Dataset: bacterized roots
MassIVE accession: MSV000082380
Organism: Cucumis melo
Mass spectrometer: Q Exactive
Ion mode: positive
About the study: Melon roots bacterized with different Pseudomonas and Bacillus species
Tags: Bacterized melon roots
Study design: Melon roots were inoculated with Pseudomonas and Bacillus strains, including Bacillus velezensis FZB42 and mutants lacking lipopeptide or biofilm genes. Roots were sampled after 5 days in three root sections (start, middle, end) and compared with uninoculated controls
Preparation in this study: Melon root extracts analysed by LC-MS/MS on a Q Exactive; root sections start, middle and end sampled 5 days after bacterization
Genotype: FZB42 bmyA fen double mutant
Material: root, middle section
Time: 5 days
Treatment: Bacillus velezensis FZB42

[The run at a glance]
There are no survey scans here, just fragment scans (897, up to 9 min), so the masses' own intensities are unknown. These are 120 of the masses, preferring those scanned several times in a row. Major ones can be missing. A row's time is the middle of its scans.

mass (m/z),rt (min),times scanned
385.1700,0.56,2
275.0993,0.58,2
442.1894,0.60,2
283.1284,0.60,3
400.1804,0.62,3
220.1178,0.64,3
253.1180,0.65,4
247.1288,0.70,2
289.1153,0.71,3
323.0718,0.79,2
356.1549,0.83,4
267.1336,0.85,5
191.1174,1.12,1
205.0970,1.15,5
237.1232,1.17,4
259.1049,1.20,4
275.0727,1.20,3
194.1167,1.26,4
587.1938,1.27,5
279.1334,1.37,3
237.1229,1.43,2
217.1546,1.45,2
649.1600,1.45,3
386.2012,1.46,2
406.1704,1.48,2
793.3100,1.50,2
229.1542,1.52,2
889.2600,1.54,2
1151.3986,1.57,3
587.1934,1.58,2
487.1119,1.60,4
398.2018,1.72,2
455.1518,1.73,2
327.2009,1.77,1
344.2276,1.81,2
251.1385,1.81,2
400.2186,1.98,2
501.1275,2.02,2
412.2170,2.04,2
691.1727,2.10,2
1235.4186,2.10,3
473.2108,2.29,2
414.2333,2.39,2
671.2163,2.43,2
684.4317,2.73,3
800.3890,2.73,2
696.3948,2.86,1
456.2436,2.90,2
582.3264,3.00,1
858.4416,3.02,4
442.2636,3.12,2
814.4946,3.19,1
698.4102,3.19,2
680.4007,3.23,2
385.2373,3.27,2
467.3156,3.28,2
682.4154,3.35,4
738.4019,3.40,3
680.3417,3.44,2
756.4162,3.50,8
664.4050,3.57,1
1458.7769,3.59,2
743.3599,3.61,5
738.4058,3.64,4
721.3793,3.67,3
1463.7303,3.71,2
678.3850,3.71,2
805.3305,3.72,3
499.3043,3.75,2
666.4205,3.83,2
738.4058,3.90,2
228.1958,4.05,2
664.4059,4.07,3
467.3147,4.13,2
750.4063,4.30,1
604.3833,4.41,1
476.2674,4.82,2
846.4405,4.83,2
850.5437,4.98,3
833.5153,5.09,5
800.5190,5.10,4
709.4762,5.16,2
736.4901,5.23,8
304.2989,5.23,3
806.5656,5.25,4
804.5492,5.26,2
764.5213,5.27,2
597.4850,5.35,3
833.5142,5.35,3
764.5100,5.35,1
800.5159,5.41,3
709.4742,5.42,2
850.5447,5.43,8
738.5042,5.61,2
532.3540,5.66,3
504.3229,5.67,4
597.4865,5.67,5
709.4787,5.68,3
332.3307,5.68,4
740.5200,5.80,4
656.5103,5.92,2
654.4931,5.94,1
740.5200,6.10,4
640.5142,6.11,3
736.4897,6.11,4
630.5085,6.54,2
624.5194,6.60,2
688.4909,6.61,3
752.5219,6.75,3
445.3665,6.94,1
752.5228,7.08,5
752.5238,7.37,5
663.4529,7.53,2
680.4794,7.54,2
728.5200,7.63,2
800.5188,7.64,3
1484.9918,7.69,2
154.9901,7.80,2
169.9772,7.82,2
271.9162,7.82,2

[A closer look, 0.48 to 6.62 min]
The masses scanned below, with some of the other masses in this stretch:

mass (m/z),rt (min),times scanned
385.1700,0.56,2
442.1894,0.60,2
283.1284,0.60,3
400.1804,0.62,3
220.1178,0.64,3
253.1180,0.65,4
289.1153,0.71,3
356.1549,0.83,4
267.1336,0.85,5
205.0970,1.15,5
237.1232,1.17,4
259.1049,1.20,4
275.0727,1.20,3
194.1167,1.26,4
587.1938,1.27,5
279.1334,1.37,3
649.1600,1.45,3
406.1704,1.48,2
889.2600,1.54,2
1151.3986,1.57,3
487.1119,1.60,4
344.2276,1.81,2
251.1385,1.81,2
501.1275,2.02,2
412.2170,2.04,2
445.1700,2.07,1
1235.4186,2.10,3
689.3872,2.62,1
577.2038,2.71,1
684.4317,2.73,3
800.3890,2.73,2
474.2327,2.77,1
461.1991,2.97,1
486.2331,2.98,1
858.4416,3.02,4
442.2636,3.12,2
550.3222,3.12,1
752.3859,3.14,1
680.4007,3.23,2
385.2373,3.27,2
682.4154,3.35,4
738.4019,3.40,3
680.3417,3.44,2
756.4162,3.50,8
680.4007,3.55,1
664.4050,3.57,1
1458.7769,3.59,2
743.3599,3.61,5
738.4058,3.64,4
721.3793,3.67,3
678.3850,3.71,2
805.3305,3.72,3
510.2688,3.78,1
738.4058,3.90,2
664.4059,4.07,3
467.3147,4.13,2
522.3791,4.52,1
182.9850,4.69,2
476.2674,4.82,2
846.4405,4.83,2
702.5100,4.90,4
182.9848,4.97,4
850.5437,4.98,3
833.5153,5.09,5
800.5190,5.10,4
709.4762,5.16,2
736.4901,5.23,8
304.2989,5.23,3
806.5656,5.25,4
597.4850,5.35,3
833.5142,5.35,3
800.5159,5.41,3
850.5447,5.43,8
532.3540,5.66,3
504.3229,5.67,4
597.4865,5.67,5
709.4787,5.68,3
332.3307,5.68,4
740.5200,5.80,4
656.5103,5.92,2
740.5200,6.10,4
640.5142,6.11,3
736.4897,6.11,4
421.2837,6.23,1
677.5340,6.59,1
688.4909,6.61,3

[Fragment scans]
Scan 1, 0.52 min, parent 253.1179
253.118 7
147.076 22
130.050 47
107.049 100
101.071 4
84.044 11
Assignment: Likely formula C12H16N2O4 ([M+H]+, ion C12H17N2O4+). Class: Carboxylic acids and derivatives.
Possible structures for C12H16N2O4 [M+H]+ (probability):
  0.42 NC(CCC(=O)NCc1ccc(O)cc1)C(=O)O
  0.07 NC(CCC(=O)NCc1ccccc1O)C(=O)O
  0.51 none of these
Annotated peaks:
  253.118 C12H17N2O4+ (precursor)
  147.076 C5H11N2O3+
  130.050 C5H8NO3+
  107.049 C7H7O+
  84.044 C4H6NO+

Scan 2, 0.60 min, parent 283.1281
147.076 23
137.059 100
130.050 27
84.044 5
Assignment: Likely formula C13H18N2O5 ([M+H]+, ion C13H19N2O5+). Class: Carboxylic acids and derivatives.
Possible structures for C13H18N2O5 [M+H]+ (probability):
  0.13 COc1cc(CNC(CCC(N)=O)C(=O)O)ccc1O
  0.06 COc1cc(CNC(=O)CCC(N)C(=O)O)ccc1O (in silico)
  0.81 none of these
Annotated peaks:
  147.076 C5H11N2O3+
  137.059 C8H9O2+
  130.050 C5H8NO3+
  84.044 C4H6NO+

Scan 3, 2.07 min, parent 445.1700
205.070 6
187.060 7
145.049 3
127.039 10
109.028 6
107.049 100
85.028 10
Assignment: Formula only (level 4): C20H28O11, [M+H]+.
Annotated peaks:
  205.070 C8H13O6+
  187.060 C8H11O5+
  127.039 C6H7O3+
  109.028 C6H5O2+
  107.049 C7H7O+
  85.028 C4H5O2+

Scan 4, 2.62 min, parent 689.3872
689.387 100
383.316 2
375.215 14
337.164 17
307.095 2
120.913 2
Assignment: Likely formula C36H58O11 ([M+Na]+, ion C36H58NaO11+).
Annotated peaks:
  689.387 C36H58NaO11+ (precursor)
  383.316 C23H43O4+
  337.164 C18H25O6+

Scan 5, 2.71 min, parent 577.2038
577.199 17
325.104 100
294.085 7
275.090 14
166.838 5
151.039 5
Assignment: Likely formula C30H34O10 ([M+Na]+, ion C30H34NaO10+).
Possible structures for C30H34O10 [M+Na]+ (probability):
  0.12 COC1=CC2(C=CC1=O)C(CO)C(c1ccc(O)c(OC)c1)OC2C(CO)Oc1ccc(C=CCO)cc1OC
  0.88 none of these
Annotated peaks:
  577.199 C30H34NaO10+ (precursor)
  325.104 C17H18NaO5+
  151.039 C8H7O3+

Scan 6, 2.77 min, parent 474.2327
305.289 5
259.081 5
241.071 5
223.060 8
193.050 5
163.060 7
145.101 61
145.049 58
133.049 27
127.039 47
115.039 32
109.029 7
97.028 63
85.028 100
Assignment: Likely formula C22H32O10 ([M+NH4]+, ion C22H36NO10+).
Annotated peaks:
  259.081 C11H15O7+
  241.071 C11H13O6+
  223.060 C11H11O5+
  193.050 C10H9O4+
  163.060 C6H11O5+
  145.101 C11H13+
  145.049 C6H9O4+
  133.049 C5H9O4+
  127.039 C6H7O3+
  115.039 C5H7O3+
  109.029 C6H5O2+
  97.028 C5H5O2+
  85.028 C4H5O2+

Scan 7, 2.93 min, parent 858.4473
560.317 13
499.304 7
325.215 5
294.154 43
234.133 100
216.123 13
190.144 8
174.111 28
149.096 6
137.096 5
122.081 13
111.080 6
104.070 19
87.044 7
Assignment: Ion formula C42H68NO17+; adduct and structure open. Class: Steroids and steroid derivatives.
Annotated peaks:
  560.317 C28H48O11+•
  499.304 C30H43O6+
  325.215 C22H29O2+
  294.154 C12H24NO7+
  234.133 C10H20NO5+
  216.123 C10H18NO4+
  190.144 C9H20NO3+
  174.111 C8H16NO3+
  149.096 C10H13O+
  137.096 C9H13O+
  122.081 C4H12NO3+
  111.080 C7H11O+
  104.070 C4H10NO2+
  87.044 C4H7O2+

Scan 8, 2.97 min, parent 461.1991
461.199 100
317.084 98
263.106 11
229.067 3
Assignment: Likely formula C19H34O11 ([M+Na]+, ion C19H34NaO11+). This ion alone may not settle the call.
Annotated peaks:
  461.199 C19H34NaO11+ (precursor)
  317.084 C11H18NaO9+

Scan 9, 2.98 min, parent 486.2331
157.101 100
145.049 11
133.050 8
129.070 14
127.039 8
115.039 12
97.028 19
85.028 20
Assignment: Likely formula C23H32O10 ([M+NH4]+, ion C23H36NO10+). Class: Fatty Acyls.
Annotated peaks:
  157.101 C12H13+
  145.049 C6H9O4+
  133.050 C5H9O4+
  129.070 C10H9+
  127.039 C6H7O3+
  115.039 C5H7O3+
  97.028 C5H5O2+
  85.028 C4H5O2+

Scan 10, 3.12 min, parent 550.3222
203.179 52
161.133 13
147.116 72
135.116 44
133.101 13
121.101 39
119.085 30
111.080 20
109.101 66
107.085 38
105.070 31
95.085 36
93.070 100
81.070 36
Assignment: Likely formula C26H44O11 ([M+NH4]+, ion C26H48NO11+). Class: Prenol lipids.
Annotated peaks:
  203.179 C15H23+
  161.133 C12H17+
  147.116 C11H15+
  135.116 C10H15+
  133.101 C10H13+
  121.101 C9H13+
  119.085 C9H11+
  111.080 C7H11O+
  109.101 C8H13+
  107.085 C8H11+
  105.070 C8H9+
  95.085 C7H11+
  93.070 C7H9+
  81.070 C6H9+

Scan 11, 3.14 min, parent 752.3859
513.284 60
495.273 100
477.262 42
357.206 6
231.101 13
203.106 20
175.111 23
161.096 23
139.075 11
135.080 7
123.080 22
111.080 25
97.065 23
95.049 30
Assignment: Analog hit: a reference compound | CC(=O)OC(C)(C)C=CC(=O)C(C)(O)C1C(O)CC2(C)C3CC=C4C(C=C(OC5OC(CO)C(O)C(O)C5O)C(=O)C4(C)C)C3(C)C(=O)CC12C | [M+NH4]+ | delta +15.9949 | +O. Ion C38H58NO14+, neutral C38H54O14. Treat the relationship as a lead only.
Annotated peaks:
  513.284 C30H41O7+
  495.273 C30H39O6+
  357.206 C22H29O4+
  203.106 C13H15O2+
  175.111 C12H15O+
  161.096 C11H13O+
  139.075 C8H11O2+
  135.080 C9H11O+
  123.080 C8H11O+
  111.080 C7H11O+
  97.065 C6H9O+
  95.049 C6H7O+

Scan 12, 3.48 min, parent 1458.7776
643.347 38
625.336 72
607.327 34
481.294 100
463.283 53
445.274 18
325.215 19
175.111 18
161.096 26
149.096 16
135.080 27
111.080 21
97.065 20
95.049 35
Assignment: Tentatively Cucurbitacin B 2-O-beta-D-glucoside, CC(=O)OC(C)(C)C=CC(=O)C(C)(O)C1C(O)CC2(C)C3CC=C4C(CC(OC5OC(CO)C(O)C(O)C5O)C(=O)C4(C)C)C3(C)C(=O)CC12C or a related isomer (C38H56O13, [2M+NH4]+). Class: Steroids and steroid derivatives. This ion alone may not settle the call.
Annotated peaks:
  481.294 C30H41O5+
  463.283 C30H39O4+
  445.274 C30H37O3+
  325.215 C22H29O2+
  175.111 C12H15O+
  161.096 C11H13O+
  149.096 C10H13O+
  135.080 C9H11O+
  111.080 C7H11O+
  97.065 C6H9O+
  95.049 C6H7O+

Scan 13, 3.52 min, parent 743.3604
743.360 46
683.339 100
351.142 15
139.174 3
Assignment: [M+Na]+ of C38H56O13; probably Cucurbitacin B 2-O-beta-D-glucoside, CC(=O)OC(C)(C)C=CC(=O)C(C)(O)C1C(O)CC2(C)C3CC=C4C(CC(OC5OC(CO)C(O)C(O)C5O)C(=O)C4(C)C)C3(C)C(=O)CC12C or a near isomer. Class: Steroids and steroid derivatives.
Possible structures for C38H56O13 [M+Na]+ (probability):
  0.25 Cucurbitacin B 2-O-beta-D-glucoside, CC(=O)OC(C)(C)C=CC(=O)C(C)(O)C1C(O)CC2(C)C3CC=C4C(CC(OC5OC(CO)C(O)C(O)C5O)C(=O)C4(C)C)C3(C)C(=O)CC12C
  0.05 CC(=O)OC(C)(C)C=CC(=O)C(C)(O)C1C(OC2OC(CO)C(O)C(O)C2O)CC2(C)C3CC=C4C(CC(O)C(=O)C4(C)C)C3(C)C(=O)CC12C
  0.05 CC(=O)OC1CC2(C)C3CC=C4C(CC(OC5OC(CO)C(O)C(O)C5O)C(=O)C4(C)C)C3(C)C(=O)CC2(C)C1C(C)(O)C(=O)C=CC(C)(C)O (in silico)
  0.65 none of these
Annotated peaks:
  743.360 C38H56NaO13+ (precursor)
  683.339 C36H52NaO11+

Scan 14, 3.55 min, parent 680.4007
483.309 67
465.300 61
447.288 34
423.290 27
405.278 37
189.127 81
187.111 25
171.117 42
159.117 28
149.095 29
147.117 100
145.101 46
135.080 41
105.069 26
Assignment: Likely formula C36H54O11 ([M+NH4]+, ion C36H58NO11+).
Annotated peaks:
  483.309 C30H43O5+
  423.290 C28H39O3+
  189.127 C13H17O+
  187.111 C13H15O+
  171.117 C13H15+
  159.117 C12H15+
  149.095 C10H13O+
  147.117 C11H15+
  145.101 C11H13+
  135.080 C9H11O+
  105.069 C8H9+

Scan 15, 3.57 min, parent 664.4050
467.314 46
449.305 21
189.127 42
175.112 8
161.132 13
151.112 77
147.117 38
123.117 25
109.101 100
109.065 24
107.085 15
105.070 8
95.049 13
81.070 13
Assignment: Likely formula C36H54O10 ([M+NH4]+, ion C36H58NO10+).
Annotated peaks:
  467.314 C30H43O4+
  189.127 C13H17O+
  175.112 C12H15O+
  161.132 C12H17+
  151.112 C10H15O+
  147.117 C11H15+
  123.117 C9H15+
  109.101 C8H13+
  109.065 C7H9O+
  107.085 C8H11+
  105.070 C8H9+
  95.049 C6H7O+
  81.070 C6H9+

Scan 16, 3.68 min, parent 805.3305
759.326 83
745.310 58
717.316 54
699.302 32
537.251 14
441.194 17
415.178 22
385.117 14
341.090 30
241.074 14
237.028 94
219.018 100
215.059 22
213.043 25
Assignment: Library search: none. No confident formula. Precursor loses CH2O2 to 759.326, C2H4O2 to 745.310.

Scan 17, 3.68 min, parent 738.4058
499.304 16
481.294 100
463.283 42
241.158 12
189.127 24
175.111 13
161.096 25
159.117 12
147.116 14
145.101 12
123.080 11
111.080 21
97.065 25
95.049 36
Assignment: Appears at about the same time as scan 13, and together they fit one molecule, C38H56O13, as [M+Na]+ there and [M+NH4]+ here. [M+NH4]+, C38H56O13, CC(=O)OC(C)(C)C=CC(=O)C(C)(O)C1C(O)CC2(C)C3CC=C4C(CC(OC5OC(CO)C(O)C(O)C5O)C(=O)C4(C)C)C3(C)C(=O)CC12C, Cucurbitacin B 2-O-beta-D-glucoside [level 2] No standard was run, so an isomer is possible. (Lipids and lipid-like molecules > Steroids and steroid derivatives).
Annotated peaks:
  481.294 C30H41O5+
  241.158 C17H21O+
  189.127 C13H17O+
  175.111 C12H15O+
  161.096 C11H13O+
  159.117 C12H15+
  147.116 C11H15+
  145.101 C11H13+
  123.080 C8H11O+
  111.080 C7H11O+
  97.065 C6H9O+
  95.049 C6H7O+

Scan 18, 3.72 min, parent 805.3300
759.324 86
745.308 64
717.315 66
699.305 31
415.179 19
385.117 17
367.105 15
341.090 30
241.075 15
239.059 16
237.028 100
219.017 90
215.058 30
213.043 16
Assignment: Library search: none. No confident formula. Precursor loses CH2O2 to 759.324, C2H4O2 to 745.308.

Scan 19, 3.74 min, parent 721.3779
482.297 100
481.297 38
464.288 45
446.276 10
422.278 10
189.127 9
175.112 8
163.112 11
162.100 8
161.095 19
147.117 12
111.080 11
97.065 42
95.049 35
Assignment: This mass peaks at the same time as that of scan 13, and together they fit one molecule, C38H56O13, as [M+Na]+ there and [M+H]+ here. So this ion is probably C38H57O13+.
Annotated peaks:
  481.297 C23H45O10+
  189.127 C13H17O+
  175.112 C12H15O+
  163.112 C11H15O+
  161.095 C11H13O+
  147.117 C11H15+
  111.080 C7H11O+
  97.065 C6H9O+
  95.049 C6H7O+

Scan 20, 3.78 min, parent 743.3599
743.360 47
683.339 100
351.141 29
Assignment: Likely formula C38H56O13 ([M+Na]+, ion C38H56NaO13+). Class: Steroids and steroid derivatives.
Annotated peaks:
  743.360 C38H56NaO13+ (precursor)
  683.339 C36H52NaO11+
  351.141 C16H24NaO7+

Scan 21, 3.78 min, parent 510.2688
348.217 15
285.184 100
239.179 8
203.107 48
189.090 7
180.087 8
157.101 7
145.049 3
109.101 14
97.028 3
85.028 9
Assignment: Likely formula C26H36O9 ([M+NH4]+, ion C26H40NO9+). Class: Prenol lipids.
Possible structures for C26H36O9 [M+NH4]+ (probability):
  0.19 CC(C(=O)O)c1ccc2c(c1)CCC1C(C)(C(=O)OC3OC(CO)C(O)C(O)C3O)CCCC21C (in silico)
  0.81 none of these
Annotated peaks:
  348.217 C20H30NO4+
  285.184 C19H25O2+
  239.179 C18H23+
  203.107 C13H15O2+
  189.090 C12H13O2+
  180.087 C6H14NO5+
  157.101 C12H13+
  109.101 C8H13+
  85.028 C4H5O2+

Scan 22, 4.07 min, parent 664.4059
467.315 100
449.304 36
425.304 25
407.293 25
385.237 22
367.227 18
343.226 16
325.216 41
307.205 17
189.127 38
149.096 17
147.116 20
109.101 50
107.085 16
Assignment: Likely formula C36H54O10 ([M+NH4]+, ion C36H58NO10+). Class: Steroids and steroid derivatives.
Possible structures for C36H54O10 [M+NH4]+ (probability):
  0.12 CC(C)=CC1CC(C)(O)C2C(CC3(C)C4CC=C5C(CC(OC6OC(CO)C(O)C(O)C6O)C(=O)C5(C)C)C4(C)C(=O)CC23C)O1 (in silico)
  0.88 none of these
Annotated peaks:
  467.315 C30H43O4+
  425.304 C28H41O3+
  407.293 C28H39O2+
  385.237 C24H33O4+
  367.227 C24H31O3+
  343.226 C22H31O3+
  325.216 C22H29O2+
  307.205 C22H27O+
  189.127 C13H17O+
  149.096 C10H13O+
  147.116 C11H15+
  109.101 C8H13+
  107.085 C8H11+

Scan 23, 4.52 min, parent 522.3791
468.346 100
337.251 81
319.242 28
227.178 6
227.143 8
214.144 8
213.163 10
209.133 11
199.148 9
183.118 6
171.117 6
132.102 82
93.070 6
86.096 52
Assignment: [M+H]+ of C30H51NO6: Leucocholic acid, CC(C)CC(NC(=O)CCC(C)C1CCC2C3C(O)CC4CC(O)CCC4(C)C3CC(O)C12C)C(=O)O, or an isomer much like it. Class: Steroids and steroid derivatives.
Possible structures for C30H51NO6 [M+H]+ (probability):
  0.08 Leucocholic acid, CC(C)CC(NC(=O)CCC(C)C1CCC2C3C(O)CC4CC(O)CCC4(C)C3CC(O)C12C)C(=O)O
  0.06 Ile-CA, CCC(C)C(NC(=O)CCC(C)C1CCC2C3C(O)CC4CC(O)CCC4(C)C3CC(O)C12C)C(=O)O
  0.06 CC(CCC(=O)NCCCCCC(=O)O)C1CCC2C3C(O)CC4CC(O)CCC4(C)C3CC(O)C12C
  0.03 CCC(C)C(NC(=O)CCC(C)C1CCC2C3CC(O)C4CC(O)CCC4(C)C3CC(O)C12C)C(=O)O
  0.03 COC(=O)C(NC(=O)CCC(C)C1CCC2C3C(O)CC4CC(O)CCC4(C)C3CC(O)C12C)C(C)C
  0.74 none of these
Annotated peaks:
  468.346 C30H46NO3+
  227.178 C17H23+
  227.143 C16H19O+
  214.144 C11H20NO3+
  213.163 C16H21+
  209.133 C16H17+
  199.148 C15H19+
  171.117 C13H15+
  132.102 C6H14NO2+
  93.070 C7H9+
  86.096 C5H12N+

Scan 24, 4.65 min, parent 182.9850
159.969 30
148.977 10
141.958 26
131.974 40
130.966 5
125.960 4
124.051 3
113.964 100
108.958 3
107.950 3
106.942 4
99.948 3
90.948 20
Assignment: Reads as inorganic or metal-containing ion.

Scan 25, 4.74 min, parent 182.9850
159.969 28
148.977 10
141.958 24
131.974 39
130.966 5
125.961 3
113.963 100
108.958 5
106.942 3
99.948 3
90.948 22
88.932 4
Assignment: Reads as inorganic or metal-containing ion.

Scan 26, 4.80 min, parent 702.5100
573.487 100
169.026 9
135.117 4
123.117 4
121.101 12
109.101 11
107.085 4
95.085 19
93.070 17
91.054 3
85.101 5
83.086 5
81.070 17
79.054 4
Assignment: Tentatively CCC=CCC=CCC=CCCCCCCCC(=O)OC(COC(=O)CCCCCCCCCCCCCCC)COP(=O)(O)OC or a related isomer (C38H69O8P, [M+NH4]+). Class: Glycerophospholipids.
Annotated peaks:
  573.487 C37H65O4+
  169.026 C4H10O5P+
  121.101 C9H13+
  109.101 C8H13+
  107.085 C8H11+
  95.085 C7H11+
  93.070 C7H9+
  85.101 C6H13+
  83.086 C6H11+
  81.070 C6H9+
  79.054 C6H7+

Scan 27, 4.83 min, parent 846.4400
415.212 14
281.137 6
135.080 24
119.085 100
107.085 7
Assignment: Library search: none. No confident formula. Fragments with one fitting formula: 119.085 C9H11+, 107.085 C8H11+.

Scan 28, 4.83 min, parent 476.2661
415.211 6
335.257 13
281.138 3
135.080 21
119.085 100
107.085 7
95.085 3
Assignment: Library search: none. Formula candidates: C26H38NO7+, score 0.18. Fragments with one fitting formula: 119.085 C9H11+, 107.085 C8H11+.

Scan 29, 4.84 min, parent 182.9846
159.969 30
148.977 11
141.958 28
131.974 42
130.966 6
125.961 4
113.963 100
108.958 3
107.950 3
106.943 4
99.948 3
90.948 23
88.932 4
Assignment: Reads as inorganic or metal-containing ion.

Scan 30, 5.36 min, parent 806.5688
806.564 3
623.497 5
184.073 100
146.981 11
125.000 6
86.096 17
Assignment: Likely formula C46H80NO8P ([M+H]+, ion C46H81NO8P+). Class: Glycerophospholipids.
Annotated peaks:
  806.564 C46H81NO8P+ (precursor)
  184.073 C5H15NO4P+
  125.000 C2H6O4P+
  86.096 C5H12N+

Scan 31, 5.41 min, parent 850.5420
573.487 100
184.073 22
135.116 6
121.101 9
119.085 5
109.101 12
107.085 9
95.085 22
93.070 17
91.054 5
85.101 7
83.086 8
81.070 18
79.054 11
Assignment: Ion formula C43H81NO13P+; adduct and structure open. Class: Glycerophospholipids.
Annotated peaks:
  573.487 C37H65O4+
  184.073 C5H15NO4P+
  135.116 C10H15+
  121.101 C9H13+
  119.085 C9H11+
  109.101 C8H13+
  107.085 C8H11+
  95.085 C7H11+
  93.070 C7H9+
  91.054 C7H7+
  85.101 C6H13+
  83.086 C6H11+
  81.070 C6H9+
  79.054 C6H7+

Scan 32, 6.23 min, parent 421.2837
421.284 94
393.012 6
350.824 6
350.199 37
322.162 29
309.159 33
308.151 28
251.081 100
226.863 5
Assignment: Likely formula C27H36N2O2 ([M+H]+, ion C27H37N2O2+). Class: Anthracenes.
Possible structures for C27H36N2O2 [M+H]+ (probability):
  0.14 CCCCCCCCNc1ccc(NCCCCC)c2c1C(=O)c1ccccc1C2=O (in silico)
  0.06 1-(2-ethylhexylamino)-4-(pentylamino)anthracene-9,10-dione, CCCCCNc1ccc(NCC(CC)CCCC)c2c1C(=O)c1ccccc1C2=O
  0.04 CCCCC(CC)CNc1ccc(NCCC(C)C)c2c1C(=O)c1ccccc1C2=O
  0.76 none of these
Annotated peaks:
  421.284 C27H37N2O2+ (precursor)
  350.199 C22H26N2O2+•
  309.159 C19H21N2O2+
  308.151 C19H20N2O2+•
  251.081 C15H11N2O2+

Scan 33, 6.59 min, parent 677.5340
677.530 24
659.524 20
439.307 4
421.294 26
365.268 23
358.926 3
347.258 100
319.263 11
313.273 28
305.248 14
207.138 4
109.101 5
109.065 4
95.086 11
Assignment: Best ion formula, uncertain: C41H73O7+.
Annotated peaks:
  677.530 C41H73O7+ (precursor)
  659.524 C41H71O6+
  421.294 C25H41O5+
  365.268 C22H37O4+
  347.258 C22H35O3+
  319.263 C21H35O2+
  313.273 C19H37O3+
  305.248 C20H33O2+
  109.101 C8H13+
  95.086 C7H11+

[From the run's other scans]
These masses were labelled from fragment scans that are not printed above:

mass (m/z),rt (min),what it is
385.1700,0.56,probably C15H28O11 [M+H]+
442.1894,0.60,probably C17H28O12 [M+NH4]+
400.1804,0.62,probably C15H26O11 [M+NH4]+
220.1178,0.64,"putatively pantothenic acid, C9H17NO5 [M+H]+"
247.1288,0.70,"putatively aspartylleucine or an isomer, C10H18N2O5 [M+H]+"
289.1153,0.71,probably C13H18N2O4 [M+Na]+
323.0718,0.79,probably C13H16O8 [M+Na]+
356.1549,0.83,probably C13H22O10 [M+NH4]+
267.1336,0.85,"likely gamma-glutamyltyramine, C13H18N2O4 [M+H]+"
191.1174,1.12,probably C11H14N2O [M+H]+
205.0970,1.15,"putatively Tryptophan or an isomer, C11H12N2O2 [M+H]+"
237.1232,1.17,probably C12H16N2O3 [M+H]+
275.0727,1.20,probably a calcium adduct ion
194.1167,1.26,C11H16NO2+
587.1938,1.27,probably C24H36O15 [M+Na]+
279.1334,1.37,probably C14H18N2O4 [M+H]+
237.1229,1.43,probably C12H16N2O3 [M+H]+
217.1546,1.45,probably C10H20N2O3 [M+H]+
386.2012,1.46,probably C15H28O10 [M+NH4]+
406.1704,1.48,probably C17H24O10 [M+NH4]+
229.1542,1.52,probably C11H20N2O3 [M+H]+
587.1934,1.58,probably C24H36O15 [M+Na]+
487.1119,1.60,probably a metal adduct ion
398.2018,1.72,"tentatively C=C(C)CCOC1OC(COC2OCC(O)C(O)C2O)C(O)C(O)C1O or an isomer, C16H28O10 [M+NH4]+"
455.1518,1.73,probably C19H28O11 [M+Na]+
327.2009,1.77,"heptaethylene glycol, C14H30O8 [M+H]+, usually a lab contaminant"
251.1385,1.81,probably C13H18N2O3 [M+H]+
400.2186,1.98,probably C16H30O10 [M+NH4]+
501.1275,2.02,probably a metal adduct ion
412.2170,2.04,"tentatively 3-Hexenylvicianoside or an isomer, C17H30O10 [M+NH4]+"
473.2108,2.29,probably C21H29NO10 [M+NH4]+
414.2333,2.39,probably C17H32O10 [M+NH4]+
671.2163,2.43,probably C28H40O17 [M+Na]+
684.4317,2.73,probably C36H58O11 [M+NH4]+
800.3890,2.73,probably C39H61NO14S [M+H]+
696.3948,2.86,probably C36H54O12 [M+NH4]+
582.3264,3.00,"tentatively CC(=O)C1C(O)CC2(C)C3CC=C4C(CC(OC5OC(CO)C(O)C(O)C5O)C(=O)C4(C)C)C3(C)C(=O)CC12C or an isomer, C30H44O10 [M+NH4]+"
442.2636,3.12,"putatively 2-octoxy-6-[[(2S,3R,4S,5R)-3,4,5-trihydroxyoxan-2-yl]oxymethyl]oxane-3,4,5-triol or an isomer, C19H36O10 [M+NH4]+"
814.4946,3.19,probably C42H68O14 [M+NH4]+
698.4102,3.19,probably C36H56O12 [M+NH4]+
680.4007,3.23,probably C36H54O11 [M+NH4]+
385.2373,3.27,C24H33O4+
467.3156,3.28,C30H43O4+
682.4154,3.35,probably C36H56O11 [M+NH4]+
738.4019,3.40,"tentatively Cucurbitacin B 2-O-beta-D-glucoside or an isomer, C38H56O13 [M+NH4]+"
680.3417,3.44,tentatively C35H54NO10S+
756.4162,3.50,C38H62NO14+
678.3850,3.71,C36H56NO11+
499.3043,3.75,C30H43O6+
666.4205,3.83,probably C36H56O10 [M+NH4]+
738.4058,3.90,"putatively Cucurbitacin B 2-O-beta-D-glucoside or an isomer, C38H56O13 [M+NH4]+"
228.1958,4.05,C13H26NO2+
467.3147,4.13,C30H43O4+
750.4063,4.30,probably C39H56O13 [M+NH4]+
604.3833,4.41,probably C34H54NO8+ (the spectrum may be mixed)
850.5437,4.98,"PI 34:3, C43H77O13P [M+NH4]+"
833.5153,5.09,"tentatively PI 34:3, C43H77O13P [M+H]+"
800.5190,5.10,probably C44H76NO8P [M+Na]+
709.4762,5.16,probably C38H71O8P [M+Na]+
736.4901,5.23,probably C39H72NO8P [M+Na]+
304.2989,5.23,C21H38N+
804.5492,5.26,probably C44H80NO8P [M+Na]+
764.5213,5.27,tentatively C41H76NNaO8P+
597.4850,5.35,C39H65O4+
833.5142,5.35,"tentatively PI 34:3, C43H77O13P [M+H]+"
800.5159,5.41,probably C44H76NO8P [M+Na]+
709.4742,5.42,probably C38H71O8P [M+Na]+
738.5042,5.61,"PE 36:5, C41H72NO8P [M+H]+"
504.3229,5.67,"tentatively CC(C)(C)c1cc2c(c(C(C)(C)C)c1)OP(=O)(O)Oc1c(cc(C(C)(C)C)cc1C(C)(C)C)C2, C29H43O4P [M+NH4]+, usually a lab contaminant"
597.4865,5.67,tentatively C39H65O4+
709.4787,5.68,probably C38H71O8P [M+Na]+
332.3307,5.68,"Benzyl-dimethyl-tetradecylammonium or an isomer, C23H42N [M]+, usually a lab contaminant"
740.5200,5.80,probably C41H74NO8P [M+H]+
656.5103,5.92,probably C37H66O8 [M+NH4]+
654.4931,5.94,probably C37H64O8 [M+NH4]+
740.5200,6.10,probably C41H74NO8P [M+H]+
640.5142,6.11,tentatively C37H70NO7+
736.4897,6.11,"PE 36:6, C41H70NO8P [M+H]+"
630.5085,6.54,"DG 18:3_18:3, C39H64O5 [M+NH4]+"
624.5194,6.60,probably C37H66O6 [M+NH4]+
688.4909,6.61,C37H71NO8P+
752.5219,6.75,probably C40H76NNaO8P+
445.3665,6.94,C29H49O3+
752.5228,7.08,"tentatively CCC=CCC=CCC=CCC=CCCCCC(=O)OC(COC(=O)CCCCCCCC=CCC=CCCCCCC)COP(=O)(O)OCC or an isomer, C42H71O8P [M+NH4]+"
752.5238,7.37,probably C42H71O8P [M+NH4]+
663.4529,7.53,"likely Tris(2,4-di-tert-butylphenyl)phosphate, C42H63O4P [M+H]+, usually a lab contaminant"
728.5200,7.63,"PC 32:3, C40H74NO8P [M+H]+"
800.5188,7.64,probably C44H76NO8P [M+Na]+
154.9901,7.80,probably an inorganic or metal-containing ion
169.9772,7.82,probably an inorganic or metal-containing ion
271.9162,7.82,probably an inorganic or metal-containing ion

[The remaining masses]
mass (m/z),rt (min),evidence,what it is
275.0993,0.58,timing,probably [M+Na]+ of the molecule that gives 253.1180 (C12H16N2O4)
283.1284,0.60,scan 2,probably C13H18N2O5 [M+H]+
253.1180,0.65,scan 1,probably C12H16N2O4 [M+H]+
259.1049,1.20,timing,probably [M+Na]+ of the molecule that gives 237.1232 (C12H16N2O3)
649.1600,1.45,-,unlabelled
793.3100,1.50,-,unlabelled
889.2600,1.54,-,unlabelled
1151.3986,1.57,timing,probably [2M+Na]+ of the molecule that gives 587.1934 (C24H36O15)
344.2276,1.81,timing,"probably [M+NH4]+ of the molecule that gives 327.2009 (heptaethylene glycol), usually a lab contaminant"
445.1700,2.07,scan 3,probably C20H28O11 [M+H]+
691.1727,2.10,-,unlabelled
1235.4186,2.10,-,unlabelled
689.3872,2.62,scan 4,probably C36H58O11 [M+Na]+
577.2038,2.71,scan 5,probably C30H34O10 [M+Na]+
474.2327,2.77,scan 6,probably C22H32O10 [M+NH4]+
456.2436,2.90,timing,probably [M+NH4]+ of the molecule that gives 461.1991 (C19H34O11)
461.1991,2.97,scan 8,probably C19H34O11 [M+Na]+
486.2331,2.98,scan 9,probably C23H32O10 [M+NH4]+
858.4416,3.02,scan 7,C42H68NO17+
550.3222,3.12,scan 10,probably C26H44O11 [M+NH4]+
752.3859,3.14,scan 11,probably C38H54O14 [M+NH4]+
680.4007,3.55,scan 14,probably C36H54O11 [M+NH4]+
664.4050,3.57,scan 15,probably C36H54O10 [M+NH4]+
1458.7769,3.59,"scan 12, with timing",probably [2M+NH4]+ of the molecule that gives 738.4058 (putatively Cucurbitacin B 2-O-beta-D-glucoside or an isomer)
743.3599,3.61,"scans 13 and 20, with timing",probably [M+Na]+ of the molecule that gives 738.4058 (putatively Cucurbitacin B 2-O-beta-D-glucoside or an isomer)
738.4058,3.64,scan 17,"putatively Cucurbitacin B 2-O-beta-D-glucoside or an isomer, C38H56O13 [M+NH4]+"
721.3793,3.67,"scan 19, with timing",probably [M+H]+ of the molecule that gives 738.4058 (putatively Cucurbitacin B 2-O-beta-D-glucoside or an isomer)
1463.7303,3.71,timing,probably [2M+Na]+ of the molecule that gives 738.4058 (putatively Cucurbitacin B 2-O-beta-D-glucoside or an isomer)
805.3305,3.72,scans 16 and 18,unlabelled
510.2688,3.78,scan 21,probably C26H36O9 [M+NH4]+
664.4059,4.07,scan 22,probably C36H54O10 [M+NH4]+
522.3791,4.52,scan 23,"Leucocholic acid or an isomer, C30H51NO6 [M+H]+"
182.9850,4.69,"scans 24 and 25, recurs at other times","probably an inorganic or metal-containing ion (perhaps background, or a peak's tail)"
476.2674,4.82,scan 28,unlabelled
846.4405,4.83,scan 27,unlabelled
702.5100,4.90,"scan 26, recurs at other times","tentatively CCC=CCC=CCC=CCCCCCCCC(=O)OC(COC(=O)CCCCCCCCCCCCCCC)COP(=O)(O)OC or an isomer, C38H69O8P [M+NH4]+ (perhaps background, or a peak's tail)"
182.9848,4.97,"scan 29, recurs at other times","probably an inorganic or metal-containing ion (perhaps background, or a peak's tail)"
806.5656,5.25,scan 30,probably C46H80NO8P [M+H]+
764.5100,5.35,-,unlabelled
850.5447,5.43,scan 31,C43H81NO13P+
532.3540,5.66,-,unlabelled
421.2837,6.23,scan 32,probably C27H36N2O2 [M+H]+
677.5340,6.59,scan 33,tentatively C41H73O7+
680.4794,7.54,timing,"probably [M+NH4]+ of the molecule that gives 663.4529 (likely Tris(2,4-di-tert-butylphenyl)phosphate), usually a lab contaminant"
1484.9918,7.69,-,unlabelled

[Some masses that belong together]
- At 0.65 min, 2 masses probably come from one molecule, C12H16N2O4: 253.1180 [M+H]+ and 275.0993 [M+Na]+.
- At 1.17 min, 2 masses probably come from one molecule, C12H16N2O3: 237.1232 [M+H]+ and 259.1049 [M+Na]+.
- At 1.58 min, 2 masses probably come from one molecule, C24H36O15: 587.1934 [M+Na]+ and 1151.3986 [2M+Na]+.
- At 1.77 min, 2 masses probably come from one molecule, heptaethylene glycol (C14H30O8), usually a lab contaminant: 327.2009 [M+H]+ and 344.2276 [M+NH4]+.
- At 2.97 min, 2 masses probably come from one molecule, C19H34O11: 461.1991 [M+Na]+ and 456.2436 [M+NH4]+.
- At 3.64 min, 5 masses probably come from one molecule, putatively Cucurbitacin B 2-O-beta-D-glucoside or an isomer (C38H56O13): 738.4058 [M+NH4]+, 721.3793 [M+H]+, 743.3599 [M+Na]+, 1463.7303 [2M+Na]+ and 1458.7769 [2M+NH4]+.
- At 7.53 min, 2 masses probably come from one molecule, likely Tris(2,4-di-tert-butylphenyl)phosphate (C42H63O4P), usually a lab contaminant: 663.4529 [M+H]+ and 680.4794 [M+NH4]+.